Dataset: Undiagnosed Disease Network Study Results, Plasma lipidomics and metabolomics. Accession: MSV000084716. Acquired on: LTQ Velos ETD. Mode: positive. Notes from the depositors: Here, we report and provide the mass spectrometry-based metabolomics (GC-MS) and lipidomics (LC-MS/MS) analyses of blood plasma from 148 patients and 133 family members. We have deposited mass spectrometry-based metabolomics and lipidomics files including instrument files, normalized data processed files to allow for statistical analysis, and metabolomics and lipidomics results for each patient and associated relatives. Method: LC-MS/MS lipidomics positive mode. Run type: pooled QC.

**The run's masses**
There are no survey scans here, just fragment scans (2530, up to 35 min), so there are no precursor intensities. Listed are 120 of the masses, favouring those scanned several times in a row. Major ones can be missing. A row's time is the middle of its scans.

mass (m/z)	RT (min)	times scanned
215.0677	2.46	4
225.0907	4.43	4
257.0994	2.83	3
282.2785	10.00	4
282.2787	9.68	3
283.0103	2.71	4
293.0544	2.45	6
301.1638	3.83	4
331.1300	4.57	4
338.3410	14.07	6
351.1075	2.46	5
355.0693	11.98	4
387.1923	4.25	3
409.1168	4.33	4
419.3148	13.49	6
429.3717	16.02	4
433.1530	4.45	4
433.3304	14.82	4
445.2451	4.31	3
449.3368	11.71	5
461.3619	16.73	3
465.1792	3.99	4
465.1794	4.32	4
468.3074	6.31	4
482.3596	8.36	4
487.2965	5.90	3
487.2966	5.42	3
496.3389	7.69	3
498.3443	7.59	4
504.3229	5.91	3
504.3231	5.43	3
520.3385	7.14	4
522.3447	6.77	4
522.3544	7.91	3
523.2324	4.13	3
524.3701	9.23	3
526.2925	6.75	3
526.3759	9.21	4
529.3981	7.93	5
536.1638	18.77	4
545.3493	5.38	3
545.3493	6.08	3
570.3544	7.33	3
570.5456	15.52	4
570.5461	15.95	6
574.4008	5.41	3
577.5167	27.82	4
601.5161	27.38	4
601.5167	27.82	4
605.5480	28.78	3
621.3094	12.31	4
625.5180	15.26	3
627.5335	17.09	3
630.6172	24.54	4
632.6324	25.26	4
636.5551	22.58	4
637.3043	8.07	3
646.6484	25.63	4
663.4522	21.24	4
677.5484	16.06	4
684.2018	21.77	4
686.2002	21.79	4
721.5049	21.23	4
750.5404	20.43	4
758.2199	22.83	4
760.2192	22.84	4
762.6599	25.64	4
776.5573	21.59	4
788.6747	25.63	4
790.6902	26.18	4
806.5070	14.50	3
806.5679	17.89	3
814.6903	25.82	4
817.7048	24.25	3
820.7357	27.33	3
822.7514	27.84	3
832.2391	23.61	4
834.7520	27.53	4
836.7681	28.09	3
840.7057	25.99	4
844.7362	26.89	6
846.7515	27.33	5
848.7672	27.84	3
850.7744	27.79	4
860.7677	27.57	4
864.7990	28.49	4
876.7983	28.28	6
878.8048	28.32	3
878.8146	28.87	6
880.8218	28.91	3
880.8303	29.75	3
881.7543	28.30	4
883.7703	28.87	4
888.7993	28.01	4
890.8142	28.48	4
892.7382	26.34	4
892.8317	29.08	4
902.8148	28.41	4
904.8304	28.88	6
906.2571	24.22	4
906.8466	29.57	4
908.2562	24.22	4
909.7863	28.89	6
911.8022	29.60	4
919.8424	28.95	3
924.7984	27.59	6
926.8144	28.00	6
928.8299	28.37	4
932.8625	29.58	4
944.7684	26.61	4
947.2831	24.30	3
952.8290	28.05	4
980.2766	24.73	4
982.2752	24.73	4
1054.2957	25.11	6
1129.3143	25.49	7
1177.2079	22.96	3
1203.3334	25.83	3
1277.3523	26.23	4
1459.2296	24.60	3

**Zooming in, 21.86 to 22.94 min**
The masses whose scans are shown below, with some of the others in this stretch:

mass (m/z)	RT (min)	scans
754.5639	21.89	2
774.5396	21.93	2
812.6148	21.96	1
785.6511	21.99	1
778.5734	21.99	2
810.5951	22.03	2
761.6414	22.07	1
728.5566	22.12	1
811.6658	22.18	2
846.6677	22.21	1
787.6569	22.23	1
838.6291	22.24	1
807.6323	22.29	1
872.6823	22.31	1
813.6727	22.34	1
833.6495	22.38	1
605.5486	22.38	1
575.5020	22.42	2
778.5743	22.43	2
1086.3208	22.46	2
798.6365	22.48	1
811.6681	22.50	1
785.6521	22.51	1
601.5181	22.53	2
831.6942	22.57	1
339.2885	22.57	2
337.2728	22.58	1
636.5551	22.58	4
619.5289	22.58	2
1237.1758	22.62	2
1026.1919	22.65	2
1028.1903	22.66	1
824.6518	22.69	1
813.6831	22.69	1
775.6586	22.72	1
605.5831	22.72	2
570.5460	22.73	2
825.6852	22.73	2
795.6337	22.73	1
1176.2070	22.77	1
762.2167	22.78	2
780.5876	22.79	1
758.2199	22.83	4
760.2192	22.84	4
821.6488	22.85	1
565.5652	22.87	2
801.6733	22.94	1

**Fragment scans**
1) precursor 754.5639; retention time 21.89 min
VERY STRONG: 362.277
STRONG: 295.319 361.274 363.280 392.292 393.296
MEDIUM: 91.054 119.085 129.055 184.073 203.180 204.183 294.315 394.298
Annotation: By mass alone: 129.055 C6H9O3+, 119.085 C9H11+, 91.054 C7H7+. Formula: undetermined. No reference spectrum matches.

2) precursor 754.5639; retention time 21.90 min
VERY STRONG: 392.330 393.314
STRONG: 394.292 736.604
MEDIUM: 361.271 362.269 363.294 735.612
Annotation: Tentative composition C43H79NO7P+. The selected precursor is its M+2 isotope peak. (p = 0.71)

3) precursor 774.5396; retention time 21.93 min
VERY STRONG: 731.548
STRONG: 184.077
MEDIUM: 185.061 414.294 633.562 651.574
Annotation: Tentative composition C43H78NNaO7P+. This scan alone may not settle the call. Some main peaks are unassigned, so the spectrum may be mixed.

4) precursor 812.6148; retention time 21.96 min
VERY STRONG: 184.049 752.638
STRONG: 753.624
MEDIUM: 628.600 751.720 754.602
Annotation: Tentative composition C46H87NO8P+. This scan alone may not settle the call.

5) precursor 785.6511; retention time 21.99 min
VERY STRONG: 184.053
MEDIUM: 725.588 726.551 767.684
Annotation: Likely the lipid SM 40:2;O2 (C45H89N2O6P, [M+H]+). (p = 0.88)

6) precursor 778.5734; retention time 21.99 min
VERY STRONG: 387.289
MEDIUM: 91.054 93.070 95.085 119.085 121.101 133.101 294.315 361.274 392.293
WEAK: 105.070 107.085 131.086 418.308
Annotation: Composition C45H81NO7P+; not identified further. (p = 1.00). Likely class: Glycerophospholipids.
Peaks:
- 91.054 C7H7+
- 93.070 C7H9+
- 95.085 C7H11+
- 105.070 C8H9+
- 107.085 C8H11+
- 119.085 C9H11+
- 121.101 C9H13+
- 131.086 C10H11+
- 133.101 C10H13+
- 294.315 C20H40N+
- 361.274 C23H37O3+
- 387.289 C25H39O3+
- 392.293 C20H43NO4P+

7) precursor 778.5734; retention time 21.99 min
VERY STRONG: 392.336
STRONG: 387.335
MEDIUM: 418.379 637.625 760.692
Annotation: Tentative composition C45H81NO7P+. This scan alone may not settle the call.

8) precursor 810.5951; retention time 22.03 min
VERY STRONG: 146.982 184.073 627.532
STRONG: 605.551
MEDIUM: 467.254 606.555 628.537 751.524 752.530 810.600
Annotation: Tentative composition C44H86NNaO8P+. This scan alone may not settle the call. (p = 0.89).
Peaks:
- 146.982 C2H5NaO4P+
- 467.254 C23H41NaO6P+
- 605.551 C39H73O4+
- 751.524 C41H77NaO8P+ (loss of C3H9N)
- 810.600 C44H86NNaO8P+ precursor

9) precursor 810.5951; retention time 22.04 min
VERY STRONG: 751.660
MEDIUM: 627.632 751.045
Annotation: Tentative composition C46H85NO8P+. This scan alone may not settle the call. Some main peaks are unassigned, so the spectrum may be mixed.

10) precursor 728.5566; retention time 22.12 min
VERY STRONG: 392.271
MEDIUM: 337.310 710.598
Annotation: Likely the lipid PE 36:1 (C41H80NO8P, [M+H-H2O]+). This scan alone may not settle the call. (p = 0.73).
Peaks:
- 337.310 C22H41O2+

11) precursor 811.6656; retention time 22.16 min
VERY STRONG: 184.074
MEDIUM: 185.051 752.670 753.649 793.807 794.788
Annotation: SM 42:3;O2, C47H91N2O6P, [M+H]+; sphingomyelin by its class-specific fragments.
Peaks:
- 184.074 C5H15NO4P+
- 752.670 C46H91NO4P+ (loss of CHNO2)
- 753.649 C46H90O5P+ (loss of CH2N2O)

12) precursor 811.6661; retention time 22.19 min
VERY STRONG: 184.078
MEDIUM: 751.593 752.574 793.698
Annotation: Tentative composition C47H92N2O6P+. Some main peaks are unassigned, so the spectrum may be mixed.

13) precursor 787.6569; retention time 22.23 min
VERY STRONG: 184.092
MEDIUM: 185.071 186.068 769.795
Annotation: Tentative composition C45H90N2O6P+. The selected precursor is its M+2 isotope peak.

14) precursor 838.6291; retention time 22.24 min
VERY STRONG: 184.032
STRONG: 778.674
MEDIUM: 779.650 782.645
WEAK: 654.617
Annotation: C48H89NO8P+; most likely C48H88NO8P as [M+H]+. No structure assigned. This scan alone may not settle the call. (p = 0.71).
Peaks:
- 654.617 C44H80NO2+ (loss of C4H9O6P)

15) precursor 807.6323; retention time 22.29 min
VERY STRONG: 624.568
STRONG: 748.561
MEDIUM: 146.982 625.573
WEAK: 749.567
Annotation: Tentatively the lipid SM 40:2;O2 (C45H89N2O6P, [M+Na]+). (p = 0.51).
Peaks:
- 146.982 C2H5NaO4P+
- 748.561 C42H80NNaO6P+ (loss of C3H9N)

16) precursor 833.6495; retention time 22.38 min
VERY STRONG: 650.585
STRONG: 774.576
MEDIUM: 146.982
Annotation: C47H91N2NaO6P+; most likely C47H91N2O6P as [M+Na]+. No structure assigned. (p = 1.00). Likely class: Sphingolipids.
Peaks:
- 146.982 C2H5NaO4P+
- 774.576 C44H82NNaO6P+ (loss of C3H9N)

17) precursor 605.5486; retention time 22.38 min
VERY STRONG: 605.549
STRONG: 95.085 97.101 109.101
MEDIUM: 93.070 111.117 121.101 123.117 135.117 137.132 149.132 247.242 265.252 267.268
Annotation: C39H73O4+; most likely C39H74O5 as [M+H-H2O]+. No structure assigned. (p = 0.95). Likely class: Glycerolipids.
Peaks:
- 93.070 C7H9+
- 95.085 C7H11+
- 97.101 C7H13+
- 109.101 C8H13+
- 111.117 C8H15+
- 121.101 C9H13+
- 123.117 C9H15+
- 135.117 C10H15+
- 137.132 C10H17+
- 149.132 C11H17+
- 247.242 C18H31+
- 265.252 C18H33O+
- 267.268 C18H35O+
- 605.549 C39H73O4+ precursor

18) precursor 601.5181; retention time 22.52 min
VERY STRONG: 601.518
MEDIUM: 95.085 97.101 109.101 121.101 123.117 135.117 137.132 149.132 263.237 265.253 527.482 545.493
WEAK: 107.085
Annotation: Tentative composition C39H69O4+. (p = 0.85).
Peaks:
- 95.085 C7H11+
- 97.101 C7H13+
- 107.085 C8H11+
- 109.101 C8H13+
- 121.101 C9H13+
- 123.117 C9H15+
- 135.117 C10H15+
- 137.132 C10H17+
- 149.132 C11H17+
- 263.237 C18H31O+
- 265.253 C18H33O+
- 527.482 C36H63O2+ (loss of C3H6O2)
- 545.493 C36H65O3+ (loss of C3H4O)
- 601.518 C39H69O4+ precursor

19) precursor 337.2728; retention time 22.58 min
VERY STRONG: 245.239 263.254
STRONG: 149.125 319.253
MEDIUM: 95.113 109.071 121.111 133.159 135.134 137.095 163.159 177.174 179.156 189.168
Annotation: Tentative composition C21H37O3+. This scan alone may not settle the call.

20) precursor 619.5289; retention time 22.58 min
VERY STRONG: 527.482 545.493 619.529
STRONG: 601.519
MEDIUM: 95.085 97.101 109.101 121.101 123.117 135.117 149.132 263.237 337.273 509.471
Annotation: C39H71O5+; most likely C39H70O5 as [M+H]+. No structure assigned. (p = 0.85).
Peaks:
- 95.085 C7H11+
- 97.101 C7H13+
- 109.101 C8H13+
- 121.101 C9H13+
- 123.117 C9H15+
- 135.117 C10H15+
- 149.132 C11H17+
- 263.237 C18H31O+
- 337.273 C21H37O3+
- 509.471 C36H61O+
- 527.482 C36H63O2+ (loss of C3H8O3)
- 545.493 C36H65O3+ (loss of C3H6O2)
- 601.519 C39H69O4+ (loss of H2O)
- 619.529 C39H71O5+ precursor

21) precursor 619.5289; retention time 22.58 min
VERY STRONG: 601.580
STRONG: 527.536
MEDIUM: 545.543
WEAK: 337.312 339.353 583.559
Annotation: Tentative composition C39H71O5+. This scan alone may not settle the call. Some main peaks are unassigned, so the spectrum may be mixed.

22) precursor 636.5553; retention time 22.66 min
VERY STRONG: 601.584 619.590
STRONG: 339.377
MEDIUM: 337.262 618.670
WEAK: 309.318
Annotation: Elutes with scan 20, and together they fit one molecule, C39H70O5, as [M+H]+ there and [M+NH4]+ here. The ion is then C39H74NO5+.

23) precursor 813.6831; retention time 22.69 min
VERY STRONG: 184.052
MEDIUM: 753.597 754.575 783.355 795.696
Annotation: Tentatively the lipid SM 42:2;O2 (C47H93N2O6P, [M+H]+). (p = 0.56)

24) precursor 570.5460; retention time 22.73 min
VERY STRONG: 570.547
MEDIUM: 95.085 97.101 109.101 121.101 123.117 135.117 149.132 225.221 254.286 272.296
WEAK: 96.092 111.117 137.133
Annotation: Tentative composition C35H72NO4+. This scan alone may not settle the call. (p = 0.72).
Peaks:
- 95.085 C7H11+
- 97.101 C7H13+
- 109.101 C8H13+
- 111.117 C8H15+
- 121.101 C9H13+
- 123.117 C9H15+
- 135.117 C10H15+
- 137.133 C10H17+
- 149.132 C11H17+
- 225.221 C15H29O+
- 570.547 C35H72NO4+ precursor

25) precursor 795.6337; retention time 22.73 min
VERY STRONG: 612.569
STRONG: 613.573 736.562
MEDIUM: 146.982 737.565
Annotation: C44H89N2NaO6P+; most likely C44H89N2O6P as [M+Na]+. No structure assigned. (p = 0.78). Likely class: Sphingolipids.
Peaks:
- 146.982 C2H5NaO4P+
- 736.562 C41H80NNaO6P+ (loss of C3H9N)

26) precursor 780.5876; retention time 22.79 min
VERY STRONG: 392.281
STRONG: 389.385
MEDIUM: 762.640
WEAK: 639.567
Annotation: Composition C45H83NO7P+; not identified further. This scan alone may not settle the call.

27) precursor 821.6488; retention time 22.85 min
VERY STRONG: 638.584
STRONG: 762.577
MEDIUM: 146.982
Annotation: C46H91N2NaO6P+; most likely C46H91N2O6P as [M+Na]+. No structure assigned. (p = 0.99). Likely class: Sphingolipids.
Peaks:
- 146.982 C2H5NaO4P+
- 762.577 C43H82NNaO6P+ (loss of C3H9N)

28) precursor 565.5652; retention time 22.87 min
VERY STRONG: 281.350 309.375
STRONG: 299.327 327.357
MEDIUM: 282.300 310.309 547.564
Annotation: Tentative composition C36H73N2O2+. This scan alone may not settle the call. Some main peaks are unassigned, so the spectrum may be mixed.

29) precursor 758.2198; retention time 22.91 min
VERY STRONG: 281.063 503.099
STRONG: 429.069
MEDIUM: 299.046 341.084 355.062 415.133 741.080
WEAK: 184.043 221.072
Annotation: Reads as siloxane background ion. This scan alone may not settle the call. (p = 0.93)

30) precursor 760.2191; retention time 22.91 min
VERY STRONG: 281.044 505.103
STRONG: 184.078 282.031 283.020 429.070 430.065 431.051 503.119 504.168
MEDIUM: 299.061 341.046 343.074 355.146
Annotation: Reads as siloxane background ion. This scan alone may not settle the call. (p = 0.93)

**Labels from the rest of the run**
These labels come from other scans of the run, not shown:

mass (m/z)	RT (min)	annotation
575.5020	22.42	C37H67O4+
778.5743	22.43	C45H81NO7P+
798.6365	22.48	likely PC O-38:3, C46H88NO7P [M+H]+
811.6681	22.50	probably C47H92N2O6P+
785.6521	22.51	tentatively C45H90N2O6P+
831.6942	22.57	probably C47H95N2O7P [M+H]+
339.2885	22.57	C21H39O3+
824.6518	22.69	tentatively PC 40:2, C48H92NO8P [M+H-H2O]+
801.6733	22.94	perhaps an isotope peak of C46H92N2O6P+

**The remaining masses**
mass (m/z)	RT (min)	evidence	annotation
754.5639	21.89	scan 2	perhaps an isotope peak of C43H79NO7P+
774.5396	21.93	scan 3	tentatively C43H78NNaO7P+ (the spectrum may be mixed)
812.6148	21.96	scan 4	tentatively C46H87NO8P+
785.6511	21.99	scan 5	likely SM 40:2;O2, C45H89N2O6P [M+H]+
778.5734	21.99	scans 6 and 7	C45H81NO7P+
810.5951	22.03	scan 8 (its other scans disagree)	tentatively C44H86NNaO8P+
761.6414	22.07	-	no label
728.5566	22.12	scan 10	likely PE 36:1, C41H80NO8P [M+H-H2O]+
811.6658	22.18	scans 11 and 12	SM 42:3;O2, C47H91N2O6P [M+H]+
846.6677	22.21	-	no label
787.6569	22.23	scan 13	perhaps an isotope peak of C45H90N2O6P+
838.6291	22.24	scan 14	probably C48H88NO8P [M+H]+
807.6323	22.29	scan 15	tentatively SM 40:2;O2, C45H89N2O6P [M+Na]+
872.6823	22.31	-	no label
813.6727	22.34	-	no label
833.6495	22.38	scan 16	probably C47H91N2O6P [M+Na]+
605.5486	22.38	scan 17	probably C39H74O5 [M+H-H2O]+
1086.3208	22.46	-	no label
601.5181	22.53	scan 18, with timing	probably [M+H-H2O]+ of the molecule that gives 619.5289 (C39H70O5)
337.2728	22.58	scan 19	tentatively C21H37O3+
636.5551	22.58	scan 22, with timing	probably [M+NH4]+ of the molecule that gives 619.5289 (C39H70O5)
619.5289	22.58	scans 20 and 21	probably C39H70O5 [M+H]+
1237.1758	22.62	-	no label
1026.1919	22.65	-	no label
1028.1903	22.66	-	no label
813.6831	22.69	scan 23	tentatively SM 42:2;O2, C47H93N2O6P [M+H]+
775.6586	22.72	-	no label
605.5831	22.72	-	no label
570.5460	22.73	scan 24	tentatively C35H72NO4+
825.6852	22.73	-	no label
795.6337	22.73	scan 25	probably C44H89N2O6P [M+Na]+
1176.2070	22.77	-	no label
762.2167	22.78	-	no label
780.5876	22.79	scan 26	probably C45H83NO7P+
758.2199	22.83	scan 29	probably a siloxane background ion
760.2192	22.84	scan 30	probably a siloxane background ion
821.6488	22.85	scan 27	probably C46H91N2O6P [M+Na]+
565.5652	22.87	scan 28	tentatively C36H73N2O2+ (the spectrum may be mixed)

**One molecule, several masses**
- At 22.58 min, 3 masses probably come from one molecule, C39H70O5: 619.5289 [M+H]+, 636.5551 [M+NH4]+ and 601.5181 [M+H-H2O]+.